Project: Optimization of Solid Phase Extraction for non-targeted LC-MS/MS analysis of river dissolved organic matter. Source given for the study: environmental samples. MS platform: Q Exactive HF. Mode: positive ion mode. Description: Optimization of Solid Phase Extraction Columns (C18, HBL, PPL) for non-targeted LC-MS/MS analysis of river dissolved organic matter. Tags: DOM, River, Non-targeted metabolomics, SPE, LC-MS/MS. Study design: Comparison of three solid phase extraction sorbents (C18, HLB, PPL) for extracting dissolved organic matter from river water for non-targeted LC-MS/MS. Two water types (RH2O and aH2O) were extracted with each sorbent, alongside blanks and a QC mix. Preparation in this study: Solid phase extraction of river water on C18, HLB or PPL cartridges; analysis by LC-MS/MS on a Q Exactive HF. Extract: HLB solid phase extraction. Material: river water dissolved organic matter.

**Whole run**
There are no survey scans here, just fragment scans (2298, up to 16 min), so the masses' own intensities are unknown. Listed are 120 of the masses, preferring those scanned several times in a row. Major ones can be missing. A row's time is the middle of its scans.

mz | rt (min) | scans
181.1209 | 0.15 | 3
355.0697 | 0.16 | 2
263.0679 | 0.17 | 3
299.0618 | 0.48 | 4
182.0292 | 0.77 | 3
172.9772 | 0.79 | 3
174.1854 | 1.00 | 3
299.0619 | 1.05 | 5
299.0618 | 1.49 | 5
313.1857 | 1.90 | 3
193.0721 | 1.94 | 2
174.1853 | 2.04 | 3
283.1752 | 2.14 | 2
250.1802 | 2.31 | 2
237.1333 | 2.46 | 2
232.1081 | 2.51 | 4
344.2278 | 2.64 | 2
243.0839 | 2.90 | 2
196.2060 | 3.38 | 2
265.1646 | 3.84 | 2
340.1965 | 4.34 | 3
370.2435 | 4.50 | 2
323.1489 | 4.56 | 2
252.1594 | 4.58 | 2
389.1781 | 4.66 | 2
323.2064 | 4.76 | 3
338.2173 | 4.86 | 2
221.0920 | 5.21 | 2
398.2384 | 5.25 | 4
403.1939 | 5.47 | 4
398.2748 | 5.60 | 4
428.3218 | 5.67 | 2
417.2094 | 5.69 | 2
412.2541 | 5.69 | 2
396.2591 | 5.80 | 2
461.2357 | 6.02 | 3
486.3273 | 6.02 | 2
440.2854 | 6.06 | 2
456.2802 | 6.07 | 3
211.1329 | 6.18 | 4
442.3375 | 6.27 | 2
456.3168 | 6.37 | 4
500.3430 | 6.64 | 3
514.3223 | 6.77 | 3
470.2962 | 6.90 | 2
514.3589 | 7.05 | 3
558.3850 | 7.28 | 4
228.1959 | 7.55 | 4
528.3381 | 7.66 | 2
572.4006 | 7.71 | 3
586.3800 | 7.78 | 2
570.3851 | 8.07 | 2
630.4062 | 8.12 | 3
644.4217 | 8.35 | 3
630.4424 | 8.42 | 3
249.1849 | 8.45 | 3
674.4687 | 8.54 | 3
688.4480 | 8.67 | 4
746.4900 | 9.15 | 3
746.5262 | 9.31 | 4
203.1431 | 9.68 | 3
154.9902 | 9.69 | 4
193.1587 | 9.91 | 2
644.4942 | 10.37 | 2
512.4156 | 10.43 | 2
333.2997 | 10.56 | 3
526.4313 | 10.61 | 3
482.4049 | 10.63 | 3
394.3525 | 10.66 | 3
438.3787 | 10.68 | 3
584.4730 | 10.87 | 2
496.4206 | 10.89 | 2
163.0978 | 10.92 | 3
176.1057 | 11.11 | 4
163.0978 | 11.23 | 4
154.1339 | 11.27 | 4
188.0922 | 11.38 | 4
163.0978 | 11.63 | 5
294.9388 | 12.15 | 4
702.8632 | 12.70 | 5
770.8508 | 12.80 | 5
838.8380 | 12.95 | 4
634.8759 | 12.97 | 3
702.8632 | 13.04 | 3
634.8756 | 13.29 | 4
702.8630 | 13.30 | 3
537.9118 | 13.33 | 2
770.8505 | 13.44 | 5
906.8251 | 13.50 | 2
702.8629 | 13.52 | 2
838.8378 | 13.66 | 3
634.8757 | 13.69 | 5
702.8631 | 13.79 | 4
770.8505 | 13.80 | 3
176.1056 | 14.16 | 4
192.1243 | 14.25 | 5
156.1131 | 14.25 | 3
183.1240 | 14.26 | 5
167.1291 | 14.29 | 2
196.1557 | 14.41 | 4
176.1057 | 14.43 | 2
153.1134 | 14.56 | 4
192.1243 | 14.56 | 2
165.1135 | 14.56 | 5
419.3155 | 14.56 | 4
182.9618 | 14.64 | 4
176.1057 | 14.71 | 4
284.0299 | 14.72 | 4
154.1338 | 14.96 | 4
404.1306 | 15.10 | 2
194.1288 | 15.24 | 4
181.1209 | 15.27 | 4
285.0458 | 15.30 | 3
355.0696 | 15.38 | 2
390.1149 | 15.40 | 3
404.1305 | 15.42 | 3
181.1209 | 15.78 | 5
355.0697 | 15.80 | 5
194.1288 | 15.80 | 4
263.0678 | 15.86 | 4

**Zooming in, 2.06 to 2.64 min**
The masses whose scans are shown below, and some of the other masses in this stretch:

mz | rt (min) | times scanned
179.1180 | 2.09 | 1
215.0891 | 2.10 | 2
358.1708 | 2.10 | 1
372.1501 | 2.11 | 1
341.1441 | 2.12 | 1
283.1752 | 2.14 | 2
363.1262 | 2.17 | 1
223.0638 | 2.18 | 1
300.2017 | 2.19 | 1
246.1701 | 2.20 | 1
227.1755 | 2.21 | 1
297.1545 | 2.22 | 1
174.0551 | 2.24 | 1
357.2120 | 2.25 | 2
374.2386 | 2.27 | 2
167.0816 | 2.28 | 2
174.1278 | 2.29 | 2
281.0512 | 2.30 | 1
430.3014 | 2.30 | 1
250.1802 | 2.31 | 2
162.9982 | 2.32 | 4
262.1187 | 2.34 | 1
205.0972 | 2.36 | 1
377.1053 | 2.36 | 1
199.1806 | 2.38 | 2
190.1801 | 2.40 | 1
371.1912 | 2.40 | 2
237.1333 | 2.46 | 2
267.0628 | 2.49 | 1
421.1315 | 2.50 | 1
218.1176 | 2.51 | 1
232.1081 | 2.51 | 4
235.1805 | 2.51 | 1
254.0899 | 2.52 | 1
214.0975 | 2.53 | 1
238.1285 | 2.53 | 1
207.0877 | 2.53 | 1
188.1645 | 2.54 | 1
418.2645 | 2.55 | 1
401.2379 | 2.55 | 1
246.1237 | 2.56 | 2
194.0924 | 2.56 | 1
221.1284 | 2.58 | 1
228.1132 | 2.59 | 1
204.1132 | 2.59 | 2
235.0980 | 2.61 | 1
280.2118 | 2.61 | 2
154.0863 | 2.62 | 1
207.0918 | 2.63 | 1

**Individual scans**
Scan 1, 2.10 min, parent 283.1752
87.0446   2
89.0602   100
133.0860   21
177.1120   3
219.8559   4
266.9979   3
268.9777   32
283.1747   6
Likely Hexaethylene glycol, OCCOCCOCCOCCOCCOCCO (C12H26O7, [M+H]+). Confidence 0.87. Class: Organooxygen compounds.
Peak formulas, by exact mass:
- 89.0602: C4H9O2+ (*CCOCCO)
- 133.0860: C6H13O3+ (*CCOCCOCCO)
- 283.1747: C12H27O7+ (precursor)
Ranked candidates for C12H26O7 [M+H]+:
- Hexaethylene glycol, OCCOCCOCCOCCOCCOCCO, p=87%
- other, p=13%

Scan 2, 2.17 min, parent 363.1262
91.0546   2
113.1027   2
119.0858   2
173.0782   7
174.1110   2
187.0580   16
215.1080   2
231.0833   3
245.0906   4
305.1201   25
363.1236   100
Precursor loses C5H8O4 to 231.0833. By mass alone: 119.0858 C9H11+, 91.0546 C7H7+.

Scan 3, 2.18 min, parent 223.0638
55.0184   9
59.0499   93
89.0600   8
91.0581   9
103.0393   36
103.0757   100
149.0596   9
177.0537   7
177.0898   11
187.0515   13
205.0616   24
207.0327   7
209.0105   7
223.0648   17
By mass alone: 103.0757 C5H11O2+, 103.0393 C4H7O3+, 89.0600 C4H9O2+, 55.0184 C3H3O+.

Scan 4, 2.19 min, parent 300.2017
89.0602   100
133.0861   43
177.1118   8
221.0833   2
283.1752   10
Appears at about the same time as scan 1, and together they fit one molecule, C12H26O7, as [M+H]+ there and [M+NH4]+ here. Hexaethylene glycol, OCCOCCOCCOCCOCCOCCO; C12H26O7, [M+NH4]+. No standard was run. Confidence 0.93. Class: Organooxygen compounds.
Peak formulas, by exact mass:
- 89.0602: C4H9O2+ (*CCOCCO)
- 133.0861: C6H13O3+ (*CCOCCOCCO)
- 283.1752: C12H27O7+ (NH3 lost)
Ranked candidates for C12H26O7 [M+NH4]+:
- Hexaethylene glycol, OCCOCCOCCOCCOCCOCCO, p=93%
- other, p=7%

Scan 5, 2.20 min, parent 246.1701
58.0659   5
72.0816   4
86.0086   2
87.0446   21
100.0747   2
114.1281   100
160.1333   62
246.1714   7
The ion is C12H24NO4+. Confidence 1.00. Class: Carboxylic acids and derivatives.
Peak formulas, by exact mass:
- 58.0659: C3H8N+
- 87.0446: C4H7O2+
- 114.1281: C7H16N+
- 160.1333: C8H18NO2+ (C4H6O2 lost)
- 246.1714: C12H24NO4+ (precursor)

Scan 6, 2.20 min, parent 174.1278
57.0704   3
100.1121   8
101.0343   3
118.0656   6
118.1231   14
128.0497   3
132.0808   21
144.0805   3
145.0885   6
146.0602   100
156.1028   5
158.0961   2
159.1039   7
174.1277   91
The ion is C12H16N+. This scan alone may not settle the call.

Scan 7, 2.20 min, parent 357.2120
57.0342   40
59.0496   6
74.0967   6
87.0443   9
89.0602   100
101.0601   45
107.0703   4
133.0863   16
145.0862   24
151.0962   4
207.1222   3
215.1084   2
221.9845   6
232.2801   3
Likely formula C15H32O9 ([M+H]+, ion C15H33O9+). Confidence 0.99. Class: Glycerolipids.
Peak formulas, by exact mass:
- 57.0342: C3H5O+
- 59.0496: C3H7O+
- 87.0443: C4H7O2+
- 89.0602: C4H9O2+
- 101.0601: C5H9O2+
- 133.0863: C6H13O3+
- 145.0862: C7H13O3+
Ranked candidates for C15H32O9 [M+H]+:
- 1,3-bis[2-[2-(2-hydroxyethoxy)ethoxy]ethoxy]propan-2-ol, OCCOCCOCCOCC(O)COCCOCCOCCO, p=16%
- other, p=84%

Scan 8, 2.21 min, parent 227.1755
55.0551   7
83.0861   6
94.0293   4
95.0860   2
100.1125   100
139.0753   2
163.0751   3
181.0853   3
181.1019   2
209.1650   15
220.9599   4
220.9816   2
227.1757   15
The ion is C12H23N2O2+. Confidence 1.00.
Peak formulas, by exact mass:
- 55.0551: C4H7+
- 83.0861: C6H11+
- 100.1125: C6H14N+
- 209.1650: C12H21N2O+ (H2O lost)
- 227.1757: C12H23N2O2+ (precursor)

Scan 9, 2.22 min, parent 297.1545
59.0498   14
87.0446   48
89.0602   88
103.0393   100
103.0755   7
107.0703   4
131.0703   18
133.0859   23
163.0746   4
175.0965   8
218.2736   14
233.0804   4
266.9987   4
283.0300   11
Likely formula C12H24O8 ([M+H]+, ion C12H25O8+). Confidence 0.97.
Peak formulas, by exact mass:
- 59.0498: C3H7O+
- 87.0446: C4H7O2+
- 89.0602: C4H9O2+
- 103.0393: C4H7O3+
- 103.0755: C5H11O2+
- 131.0703: C6H11O3+
- 133.0859: C6H13O3+
- 163.0746: C10H11O2+
- 175.0965: C8H15O4+

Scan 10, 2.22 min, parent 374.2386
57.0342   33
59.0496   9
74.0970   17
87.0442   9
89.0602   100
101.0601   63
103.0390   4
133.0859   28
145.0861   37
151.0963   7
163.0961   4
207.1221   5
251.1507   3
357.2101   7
Appears at about the same time as scan 7, and the two masses fit one molecule, C15H32O9, as [M+H]+ there and [M+NH4]+ here. [M+NH4]+ of C15H32O9; a weak lead is 1,3-bis[2-[2-(2-hydroxyethoxy)ethoxy]ethoxy]propan-2-ol, OCCOCCOCCOCC(O)COCCOCCOCCO or something close to it. Confidence 0.50. Class: Glycerolipids.
Peak formulas, by exact mass:
- 57.0342: C3H5O+
- 59.0496: C3H7O+
- 87.0442: C4H7O2+
- 89.0602: C4H9O2+
- 101.0601: C5H9O2+
- 103.0390: C4H7O3+
- 133.0859: C6H13O3+
- 145.0861: C7H13O3+
- 151.0963: C6H15O4+
- 163.0961: C7H15O4+
Ranked candidates for C15H32O9 [M+NH4]+:
- 1,3-bis[2-[2-(2-hydroxyethoxy)ethoxy]ethoxy]propan-2-ol, OCCOCCOCCOCC(O)COCCOCCOCCO, p=32%
- OCCOCCOCC(COCCOCCO)OCCOCCO, p=7%
- OCCOCCOCCOCCOCCOCCOCC(O)CO, p=4%
- other, p=57%

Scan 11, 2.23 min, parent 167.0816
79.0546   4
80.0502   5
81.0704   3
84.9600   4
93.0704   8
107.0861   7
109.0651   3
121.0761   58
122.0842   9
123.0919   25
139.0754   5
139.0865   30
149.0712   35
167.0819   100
Likely formula C8H10N2O2 ([M+H]+, ion C8H11N2O2+). Confidence 0.96.
Peak formulas, by exact mass:
- 79.0546: C6H7+ (C2H4N2O2 lost)
- 80.0502: C5H6N+ (C3H5NO2 lost)
- 81.0704: C6H9+ (C2H2N2O2 lost)
- 93.0704: C7H9+ (CH2N2O2 lost)
- 109.0651: C7H9O+ (CH2N2O lost)
- 121.0761: C7H9N2+ (CH2O2 lost)
- 122.0842: C7H10N2+•
- 123.0919: C7H11N2+ (CO2 lost)
- 139.0865: C7H11N2O+ (CO lost)
- 149.0712: C8H9N2O+ (H2O lost)
- 167.0819: C8H11N2O2+ (precursor)

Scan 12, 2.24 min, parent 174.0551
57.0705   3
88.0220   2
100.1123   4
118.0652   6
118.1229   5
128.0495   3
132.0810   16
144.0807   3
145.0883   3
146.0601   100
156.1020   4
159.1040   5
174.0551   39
Best ion formula, uncertain: C10H8NO2+. Confidence 0.79.
Peak formulas, by exact mass:
- 118.0652: C8H8N+ (C2O2 lost)
- 146.0601: C9H8NO+ (CO lost)
- 174.0551: C10H8NO2+ (precursor)

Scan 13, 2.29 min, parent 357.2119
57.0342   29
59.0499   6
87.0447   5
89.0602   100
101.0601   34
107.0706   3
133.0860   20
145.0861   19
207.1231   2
Appears at about the same time as scan 10, and together they fit one molecule, C15H32O9, as [M+NH4]+ there and [M+H]+ here. That would make the ion C15H33O9+.
Peak formulas, by exact mass:
- 57.0342: C3H5O+
- 59.0499: C3H7O+
- 87.0447: C4H7O2+
- 89.0602: C4H9O2+
- 101.0601: C5H9O2+
- 133.0860: C6H13O3+
- 145.0861: C7H13O3+
Ranked candidates for C15H32O9 [M+H]+:
- 1,3-bis[2-[2-(2-hydroxyethoxy)ethoxy]ethoxy]propan-2-ol, OCCOCCOCCOCC(O)COCCOCCOCCO, p=16%
- other, p=84%

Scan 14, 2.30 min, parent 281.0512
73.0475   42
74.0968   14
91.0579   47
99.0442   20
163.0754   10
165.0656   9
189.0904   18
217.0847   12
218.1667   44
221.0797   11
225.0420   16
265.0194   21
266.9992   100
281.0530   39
Reads as siloxane background ion. Confidence 0.95.

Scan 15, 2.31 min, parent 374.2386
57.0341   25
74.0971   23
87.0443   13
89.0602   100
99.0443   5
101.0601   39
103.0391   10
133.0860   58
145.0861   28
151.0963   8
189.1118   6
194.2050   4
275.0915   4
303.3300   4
Elutes with scan 7, and the two masses fit one molecule, C15H32O9, as [M+H]+ there and [M+NH4]+ here. So this ion is probably C15H36NO9+.
Peak formulas, by exact mass:
- 57.0341: C3H5O+
- 87.0443: C4H7O2+
- 89.0602: C4H9O2+
- 99.0443: C5H7O2+
- 101.0601: C5H9O2+
- 103.0391: C4H7O3+
- 133.0860: C6H13O3+
- 145.0861: C7H13O3+
- 151.0963: C6H15O4+
- 189.1118: C9H17O4+

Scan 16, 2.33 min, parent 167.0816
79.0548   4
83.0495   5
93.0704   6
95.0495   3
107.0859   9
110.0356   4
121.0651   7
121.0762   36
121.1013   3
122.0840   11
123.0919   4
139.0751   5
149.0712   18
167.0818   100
Likely formula C8H10N2O2 ([M+H]+, ion C8H11N2O2+). Confidence 0.96.
Peak formulas, by exact mass:
- 79.0548: C6H7+ (C2H4N2O2 lost)
- 83.0495: C5H7O+ (C3H4N2O lost)
- 93.0704: C7H9+ (CH2N2O2 lost)
- 95.0495: C6H7O+ (C2H4N2O lost)
- 110.0356: C6H6O2+•
- 121.0762: C7H9N2+ (CH2O2 lost)
- 122.0840: C7H10N2+•
- 123.0919: C7H11N2+ (CO2 lost)
- 149.0712: C8H9N2O+ (H2O lost)
- 167.0818: C8H11N2O2+ (precursor)

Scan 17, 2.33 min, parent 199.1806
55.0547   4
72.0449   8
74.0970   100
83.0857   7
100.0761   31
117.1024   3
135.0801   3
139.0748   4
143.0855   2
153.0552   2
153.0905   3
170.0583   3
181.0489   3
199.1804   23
Likely formula C11H22N2O ([M+H]+, ion C11H23N2O+). Confidence 0.95. Class: Organic carbonic acids and derivatives.
Peak formulas, by exact mass:
- 72.0449: C3H6NO+
- 74.0970: C4H12N+
- 83.0857: C6H11+
- 100.0761: C5H10NO+ (C6H13N lost)
- 199.1804: C11H23N2O+ (precursor)
Ranked candidates for C11H22N2O [M+H]+:
- 3-cyclohexyl-1,1-diethylurea, CCN(CC)C(=O)NC1CCCCC1, p=20%
- other, p=80%

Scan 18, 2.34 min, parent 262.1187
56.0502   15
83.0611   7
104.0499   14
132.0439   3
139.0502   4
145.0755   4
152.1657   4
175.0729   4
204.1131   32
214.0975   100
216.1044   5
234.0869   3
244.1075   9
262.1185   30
Likely formula C13H15N3O3 ([M+H]+, ion C13H16N3O3+). Confidence 0.98. Class: Azoles.
Peak formulas, by exact mass:
- 56.0502: C3H6N+
- 83.0611: C4H7N2+
- 104.0499: C7H6N+
- 145.0755: C9H9N2+
- 204.1131: C11H14N3O+ (C2H2O2 lost)
- 214.0975: C12H12N3O+ (CH4O2 lost)
- 244.1075: C13H14N3O2+ (H2O lost)
- 262.1185: C13H16N3O3+ (precursor)
Ranked candidates for C13H15N3O3 [M+H]+:
- Cc1c(NC(=O)CO)c(=O)n(-c2ccccc2)n1C (in silico), p=16%
- other, p=84%

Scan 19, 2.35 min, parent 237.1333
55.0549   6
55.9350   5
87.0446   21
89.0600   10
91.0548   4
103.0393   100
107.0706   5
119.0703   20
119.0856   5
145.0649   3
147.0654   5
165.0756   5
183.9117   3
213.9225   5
Likely formula C10H20O6 ([M+H]+, ion C10H21O6+). Confidence 0.87.
Peak formulas, by exact mass:
- 55.0549: C4H7+
- 87.0446: C4H7O2+
- 89.0600: C4H9O2+
- 91.0548: C7H7+
- 103.0393: C4H7O3+
- 107.0706: C4H11O3+
- 119.0703: C5H11O3+
- 119.0856: C9H11+
- 147.0654: C6H11O4+ (C4H10O2 lost)
- 165.0756: C6H13O5+ (C4H8O lost)

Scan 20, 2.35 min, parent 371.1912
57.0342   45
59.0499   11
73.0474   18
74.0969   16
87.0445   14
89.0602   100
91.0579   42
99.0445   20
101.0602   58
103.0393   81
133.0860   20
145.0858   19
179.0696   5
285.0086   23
Likely formula C15H30O10 ([M+H]+, ion C15H31O10+). Confidence 0.98.
Peak formulas, by exact mass:
- 57.0342: C3H5O+
- 59.0499: C3H7O+
- 87.0445: C4H7O2+
- 89.0602: C4H9O2+
- 99.0445: C5H7O2+
- 101.0602: C5H9O2+
- 103.0393: C4H7O3+
- 133.0860: C6H13O3+
- 145.0858: C7H13O3+
- 179.0696: C10H11O3+

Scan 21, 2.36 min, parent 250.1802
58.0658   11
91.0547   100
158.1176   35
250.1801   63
Likely formula C15H24NO2 ([M]+, ion C15H24NO2+). Confidence 0.91. Class: Benzene and substituted derivatives.
Peak formulas, by exact mass:
- 58.0658: C3H8N+
- 91.0547: C7H7+
- 158.1176: C8H16NO2+ (C7H8 lost)
- 250.1801: C15H24NO2+ (precursor)
Ranked candidates for C15H24NO2 [M]+:
- C[N+](C)(CCCCCC(=O)O)Cc1ccccc1 (in silico), p=23%
- other, p=77%

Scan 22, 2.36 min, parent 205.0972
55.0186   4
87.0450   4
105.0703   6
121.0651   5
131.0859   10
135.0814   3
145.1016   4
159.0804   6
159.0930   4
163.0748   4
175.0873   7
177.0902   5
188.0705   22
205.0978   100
The ion is C11H13N2O2+. Confidence 1.00.
Peak formulas, by exact mass:
- 55.0186: C3H3O+
- 87.0450: C4H7O2+
- 105.0703: C8H9+
- 121.0651: C8H9O+ (C3H4N2O lost)
- 131.0859: C10H11+ (CH2N2O2 lost)
- 135.0814: C9H11O+ (C2H2N2O lost)
- 163.0748: C10H11O2+ (CH2N2 lost)
- 175.0873: C10H11N2O+ (CH2O lost)
- 188.0705: C11H10NO2+ (NH3 lost)
- 205.0978: C11H13N2O2+ (precursor)
Ranked candidates for C11H12N2O2 [M+H]+:
- Tryptophan, NC(Cc1c[nH]c2ccccc12)C(=O)O, p=31%
- other, p=69%

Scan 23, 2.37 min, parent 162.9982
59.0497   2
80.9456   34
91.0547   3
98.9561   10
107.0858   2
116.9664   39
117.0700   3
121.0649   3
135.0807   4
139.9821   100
Reads as inorganic or metal-containing ion. Confidence 0.80.

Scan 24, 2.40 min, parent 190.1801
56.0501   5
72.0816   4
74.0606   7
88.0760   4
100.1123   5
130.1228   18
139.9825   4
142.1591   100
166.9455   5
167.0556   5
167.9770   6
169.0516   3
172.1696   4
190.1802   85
Likely formula C10H23NO2 ([M+H]+, ion C10H24NO2+). Confidence 0.86. Class: Organonitrogen compounds.
Peak formulas, by exact mass:
- 56.0501: C3H6N+
- 72.0816: C4H10N+
- 74.0606: C3H8NO+
- 88.0760: C4H10NO+
- 100.1123: C6H14N+ (C4H10O2 lost)
- 130.1228: C7H16NO+ (C3H8O lost)
- 142.1591: C9H20N+ (CH4O2 lost)
- 172.1696: C10H22NO+ (H2O lost)
- 190.1802: C10H24NO2+ (precursor)
Ranked candidates for C10H23NO2 [M+H]+:
- N-butyl-N-(2-hydroxyethyl)butan-1-amine oxide, CCCC[N+]([O-])(CCO)CCCC (in silico), p=9%
- 2-(dibutylamino)ethane-1,1-diol, CCCCN(CCCC)CC(O)O, p=7%
- other, p=84%

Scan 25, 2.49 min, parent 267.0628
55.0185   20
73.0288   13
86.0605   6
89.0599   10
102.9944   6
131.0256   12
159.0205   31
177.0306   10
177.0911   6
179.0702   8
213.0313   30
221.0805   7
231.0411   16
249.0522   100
[M+H]+ of C9H15O7P; best candidate, uncertain: 3-[bis(2-carboxyethyl)phosphoryl]propanoic acid, O=C(O)CCP(=O)(CCC(=O)O)CCC(=O)O. Confidence 0.52.
Peak formulas, by exact mass:
- 55.0185: C3H3O+
- 73.0288: C3H5O2+
- 89.0599: C4H9O2+
- 159.0205: C6H8O3P+
- 177.0306: C6H10O4P+ (C3H6O3 lost)
- 213.0313: C9H10O4P+ (3 H2O lost)
- 231.0411: C9H12O5P+ (2 H2O lost)
- 249.0522: C9H14O6P+ (H2O lost)
Ranked candidates for C9H15O7P [M+H]+:
- 3-[bis(2-carboxyethyl)phosphoryl]propanoic acid, O=C(O)CCP(=O)(CCC(=O)O)CCC(=O)O, p=52%
- other, p=48%

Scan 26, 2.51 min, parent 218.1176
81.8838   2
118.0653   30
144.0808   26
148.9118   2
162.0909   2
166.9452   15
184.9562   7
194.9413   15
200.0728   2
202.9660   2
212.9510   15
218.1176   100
Best ion formula, uncertain: C13H16NO2+. Confidence 0.71.
Peak formulas, by exact mass:
- 118.0653: C8H8N+
- 144.0808: C10H10N+ (C3H6O2 lost)
- 162.0909: C10H12NO+ (C3H4O lost)
- 218.1176: C13H16NO2+ (precursor)

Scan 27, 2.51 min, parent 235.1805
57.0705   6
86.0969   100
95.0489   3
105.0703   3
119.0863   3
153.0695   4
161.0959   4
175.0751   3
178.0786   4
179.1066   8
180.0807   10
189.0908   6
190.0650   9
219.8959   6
Likely formula C14H22N2O ([M+H]+, ion C14H23N2O+). Confidence 0.92. Class: Benzene and substituted derivatives.
Peak formulas, by exact mass:
- 57.0705: C4H9+
- 86.0969: C5H12N+
- 161.0959: C11H13O+ (C3H10N2 lost)

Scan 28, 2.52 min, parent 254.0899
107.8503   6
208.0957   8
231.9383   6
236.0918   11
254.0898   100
The ion is C12H13N3NaO2+. Another ion of the same compound would help confirm this.

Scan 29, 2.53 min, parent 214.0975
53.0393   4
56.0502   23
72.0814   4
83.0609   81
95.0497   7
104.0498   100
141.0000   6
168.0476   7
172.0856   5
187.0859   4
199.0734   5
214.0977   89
The ion is C12H12N3O+. Confidence 0.99. Class: Azoles.
Peak formulas, by exact mass:
- 53.0393: C4H5+
- 56.0502: C3H6N+
- 83.0609: C4H7N2+
- 95.0497: C6H7O+
- 104.0498: C7H6N+
- 187.0859: C11H11N2O+ (HCN lost)
- 214.0977: C12H12N3O+ (precursor)

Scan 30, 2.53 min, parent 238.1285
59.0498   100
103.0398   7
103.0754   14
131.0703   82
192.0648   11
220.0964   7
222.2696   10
Likely formula C9H16O6 ([M+NH4]+, ion C9H20NO6+). Confidence 0.98.
Peak formulas, by exact mass:
- 59.0498: C3H7O+
- 103.0398: C4H7O3+
- 103.0754: C5H11O2+
- 131.0703: C6H11O3+

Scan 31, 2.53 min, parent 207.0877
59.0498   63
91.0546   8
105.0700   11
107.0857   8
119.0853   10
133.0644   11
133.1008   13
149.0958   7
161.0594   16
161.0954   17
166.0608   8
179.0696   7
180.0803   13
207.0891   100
Best ion formula, uncertain: C9H11N4O2+. This scan alone may not settle the call. Confidence 0.83.
Peak formulas, by exact mass:
- 59.0498: C3H7O+
- 91.0546: C7H7+
- 149.0958: C8H11N3+•
- 161.0594: C8H7N3O+•
- 166.0608: C7H8N3O2+ (C2H3N lost)
- 179.0696: C8H9N3O2+•
- 207.0891: C9H11N4O2+ (precursor)

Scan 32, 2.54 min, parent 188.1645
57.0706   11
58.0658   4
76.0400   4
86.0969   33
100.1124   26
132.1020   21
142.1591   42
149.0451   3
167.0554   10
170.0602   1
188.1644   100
Likely formula C10H21NO2 ([M+H]+, ion C10H22NO2+). Confidence 0.99. Class: Carboxylic acids and derivatives.
Peak formulas, by exact mass:
- 57.0706: C4H9+
- 58.0658: C3H8N+
- 76.0400: C2H6NO2+
- 86.0969: C5H12N+
- 100.1124: C6H14N+ (C4H8O2 lost)
- 132.1020: C6H14NO2+ (C4H8 lost)
- 142.1591: C9H20N+ (CH2O2 lost)
- 188.1644: C10H22NO2+ (precursor)
Ranked candidates for C10H21NO2 [M+H]+:
- 2-(dibutylamino)acetic acid, CCCCN(CCCC)CC(=O)O, p=41%
- other, p=59%

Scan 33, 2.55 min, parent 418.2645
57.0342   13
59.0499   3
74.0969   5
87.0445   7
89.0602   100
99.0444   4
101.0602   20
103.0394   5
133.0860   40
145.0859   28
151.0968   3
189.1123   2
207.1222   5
Likely formula C17H36O10 ([M+NH4]+, ion C17H40NO10+). Confidence 0.97. Class: Glycerolipids.
Peak formulas, by exact mass:
- 57.0342: C3H5O+
- 87.0445: C4H7O2+
- 89.0602: C4H9O2+
- 101.0602: C5H9O2+
- 103.0394: C4H7O3+
- 133.0860: C6H13O3+
- 145.0859: C7H13O3+
- 207.1222: C9H19O5+
Ranked candidates for C17H36O10 [M+NH4]+:
- OCCOCCOCCOCCOCC(O)COCCOCCOCCO (in silico), p=14%
- other, p=86%

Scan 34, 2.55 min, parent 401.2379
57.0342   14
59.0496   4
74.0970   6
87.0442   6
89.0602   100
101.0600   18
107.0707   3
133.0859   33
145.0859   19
Comes out with scan 33, and the two masses fit one molecule, C17H36O10, as [M+NH4]+ there and [M+H]+ here. The ion is then C17H37O10+.
Peak formulas, by exact mass:
- 57.0342: C3H5O+
- 87.0442: C4H7O2+
- 89.0602: C4H9O2+
- 101.0600: C5H9O2+
- 133.0859: C6H13O3+
- 145.0859: C7H13O3+
Ranked candidates for C17H36O10 [M+H]+:
- OCCOCCOCCOCCOCC(O)COCCOCCOCCO (in silico), p=8%
- OCCOCCOCCOCCOCC(CO)OCCOCCOCCO (in silico), p=3%
- other, p=89%

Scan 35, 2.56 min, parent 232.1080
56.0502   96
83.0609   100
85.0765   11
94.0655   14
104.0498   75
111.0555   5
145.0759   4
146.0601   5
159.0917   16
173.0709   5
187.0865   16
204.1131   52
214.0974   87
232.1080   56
C12H13N3O2, seen as [M+H]+. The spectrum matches 4-Formylaminoantipyrine, Cc1c(NC=O)c(=O)n(-c2ccccc2)n1C (MSI level 2).
Peak formulas, by exact mass:
- 56.0502: C3H6N+
- 83.0609: C4H7N2+
- 85.0765: C4H9N2+
- 94.0655: C6H8N+
- 104.0498: C7H6N+
- 111.0555: C5H7N2O+
- 145.0759: C9H9N2+ (C3H5NO2 lost)
- 146.0601: C9H8NO+ (C3H6N2O lost)
- 159.0917: C10H11N2+ (C2H3NO2 lost)
- 173.0709: C10H9N2O+ (C2H5NO lost)
- 187.0865: C11H11N2O+ (CH3NO lost)
- 204.1131: C11H14N3O+ (CO lost)
- 214.0974: C12H12N3O+ (H2O lost)
- 232.1080: C12H14N3O2+ (precursor)

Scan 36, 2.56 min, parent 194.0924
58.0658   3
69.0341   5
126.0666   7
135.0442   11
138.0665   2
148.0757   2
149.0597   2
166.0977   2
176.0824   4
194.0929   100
The ion is C9H12N3O2+. Confidence 0.93.
Peak formulas, by exact mass:
- 58.0658: C3H8N+
- 69.0341: C4H5O+
- 126.0666: C5H8N3O+ (C4H4O lost)
- 135.0442: C8H7O2+ (CH5N3 lost)
- 138.0665: C6H8N3O+ (C3H4O lost)
- 166.0977: C8H12N3O+ (CO lost)
- 176.0824: C9H10N3O+ (H2O lost)
- 194.0929: C9H12N3O2+ (precursor)
Ranked candidates:
- C=C(C)C(=O)Nc1ccn(C)c(=O)n1 as [M+H]+ (in silico), p=8%
- 4-[(4-methoxypyrimidin-2-yl)amino]butanoic acid, COc1ccnc(NCCCC(=O)O)n1 as [M+H-H2O]+, p=5%
- other, p=87%

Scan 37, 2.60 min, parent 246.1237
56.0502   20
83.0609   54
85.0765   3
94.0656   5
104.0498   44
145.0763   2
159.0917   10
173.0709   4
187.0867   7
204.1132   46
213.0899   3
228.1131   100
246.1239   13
Neutral formula C13H15N3O2 ([M+H]+); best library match 4-Acetamidoantipyrine, SMILES CC(=O)Nc1c(C)n(C)n(-c2ccccc2)c1=O. (Organoheterocyclic compounds > Azoles).
Peak formulas, by exact mass:
- 56.0502: C3H6N+
- 83.0609: C4H7N2+
- 85.0765: C4H9N2+
- 94.0656: C6H8N+
- 104.0498: C7H6N+
- 145.0763: C9H9N2+
- 159.0917: C10H11N2+ (C3H5NO2 lost)
- 173.0709: C10H9N2O+ (C3H7NO lost)
- 187.0867: C11H11N2O+ (*c1c(C)n(C)n(-c2ccccc2)c1=O)
- 204.1132: C11H14N3O+ (C2H2O lost)
- 228.1131: C13H14N3O+ (H2O lost)
- 246.1239: C13H16N3O2+ (precursor)

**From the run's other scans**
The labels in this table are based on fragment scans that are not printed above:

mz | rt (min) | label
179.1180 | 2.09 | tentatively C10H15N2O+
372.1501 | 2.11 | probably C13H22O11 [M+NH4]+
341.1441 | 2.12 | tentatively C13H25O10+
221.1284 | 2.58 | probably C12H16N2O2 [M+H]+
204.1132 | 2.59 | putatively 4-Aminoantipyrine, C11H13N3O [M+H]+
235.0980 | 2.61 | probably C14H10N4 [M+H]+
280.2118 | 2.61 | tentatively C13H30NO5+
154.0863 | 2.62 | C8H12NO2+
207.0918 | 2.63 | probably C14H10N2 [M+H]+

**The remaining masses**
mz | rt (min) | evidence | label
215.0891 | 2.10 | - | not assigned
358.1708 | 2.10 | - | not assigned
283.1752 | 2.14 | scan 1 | likely Hexaethylene glycol, C12H26O7 [M+H]+, usually a lab contaminant
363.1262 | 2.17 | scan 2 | not assigned
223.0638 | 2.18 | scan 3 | not assigned
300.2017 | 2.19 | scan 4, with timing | probably [M+NH4]+ of the molecule that gives 283.1752 (likely Hexaethylene glycol), usually a lab contaminant
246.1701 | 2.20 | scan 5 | C12H24NO4+
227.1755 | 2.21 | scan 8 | C12H23N2O2+
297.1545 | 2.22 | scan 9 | probably C12H24O8 [M+H]+
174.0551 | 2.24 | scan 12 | tentatively C10H8NO2+
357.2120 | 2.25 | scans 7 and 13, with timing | probably [M+H]+ of the molecule that gives 374.2386 (C15H32O9), usually a lab contaminant
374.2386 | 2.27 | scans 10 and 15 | tentatively 1,3-bis[2-[2-(2-hydroxyethoxy)ethoxy]ethoxy]propan-2-ol or an isomer, C15H32O9 [M+NH4]+, usually a lab contaminant
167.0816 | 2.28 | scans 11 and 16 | probably C8H10N2O2 [M+H]+
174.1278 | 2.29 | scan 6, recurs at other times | probably C12H16N+ (perhaps background, or a peak's tail)
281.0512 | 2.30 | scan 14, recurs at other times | probably a siloxane background ion (perhaps background, or a peak's tail)
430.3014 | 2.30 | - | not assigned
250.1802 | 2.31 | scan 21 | probably C15H24NO2 [M]+
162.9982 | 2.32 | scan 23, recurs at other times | probably an inorganic or metal-containing ion (perhaps background, or a peak's tail)
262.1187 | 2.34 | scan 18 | probably C13H15N3O3 [M+H]+
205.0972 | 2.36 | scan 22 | C11H13N2O2+
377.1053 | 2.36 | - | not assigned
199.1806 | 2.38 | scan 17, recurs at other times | probably C11H22N2O [M+H]+ (perhaps background, or a peak's tail)
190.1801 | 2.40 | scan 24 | probably C10H23NO2 [M+H]+
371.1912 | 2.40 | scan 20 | probably C15H30O10 [M+H]+
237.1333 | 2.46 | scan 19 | probably C10H20O6 [M+H]+
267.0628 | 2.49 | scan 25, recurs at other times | tentatively 3-[bis(2-carboxyethyl)phosphoryl]propanoic acid, C9H15O7P [M+H]+ (perhaps background, or a peak's tail)
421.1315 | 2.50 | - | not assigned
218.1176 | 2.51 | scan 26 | tentatively C13H16NO2+
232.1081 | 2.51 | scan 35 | putatively 4-Formylaminoantipyrine, C12H13N3O2 [M+H]+
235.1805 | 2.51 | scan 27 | probably C14H22N2O [M+H]+
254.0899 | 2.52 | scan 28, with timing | probably [M+Na]+ of the molecule that gives 232.1081 (putatively 4-Formylaminoantipyrine)
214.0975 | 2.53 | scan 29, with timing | probably [M+H-H2O]+ of the molecule that gives 232.1081 (putatively 4-Formylaminoantipyrine)
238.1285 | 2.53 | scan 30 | probably C9H16O6 [M+NH4]+
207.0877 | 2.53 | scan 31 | tentatively C9H11N4O2+
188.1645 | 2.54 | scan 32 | probably C10H21NO2 [M+H]+
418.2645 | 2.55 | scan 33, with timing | probably [M+NH4]+ of the molecule that gives 401.2379 (C17H36O10), in a PEG-type series, so probably a contaminant
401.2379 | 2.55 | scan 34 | probably C17H36O10 [M+H]+, in a PEG-type series, so probably a contaminant
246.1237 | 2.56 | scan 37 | putatively 4-Acetamidoantipyrine, C13H15N3O2 [M+H]+
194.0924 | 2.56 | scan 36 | C9H12N3O2+
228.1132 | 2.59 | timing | probably [M+H-H2O]+ of the molecule that gives 246.1237 (putatively 4-Acetamidoantipyrine)

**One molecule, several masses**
- At 2.14 min, 2 masses probably come from one molecule, likely Hexaethylene glycol (C12H26O7), usually a lab contaminant: 283.1752 [M+H]+ and 300.2017 [M+NH4]+.
- At 2.27 min, 2 masses probably come from one molecule, tentatively 1,3-bis[2-[2-(2-hydroxyethoxy)ethoxy]ethoxy]propan-2-ol or an isomer (C15H32O9), usually a lab contaminant: 374.2386 [M+NH4]+ and 357.2120 [M+H]+.
- At 2.51 min, 3 masses probably come from one molecule, putatively 4-Formylaminoantipyrine (C12H13N3O2): 232.1081 [M+H]+, 254.0899 [M+Na]+ and 214.0975 [M+H-H2O]+.
- At 2.55 min, 2 masses probably come from one molecule, C17H36O10, in a PEG-type series, so probably a contaminant: 401.2379 [M+H]+ and 418.2645 [M+NH4]+.
- At 2.56 min, 2 masses probably come from one molecule, putatively 4-Acetamidoantipyrine (C13H15N3O2): 246.1237 [M+H]+ and 228.1132 [M+H-H2O]+.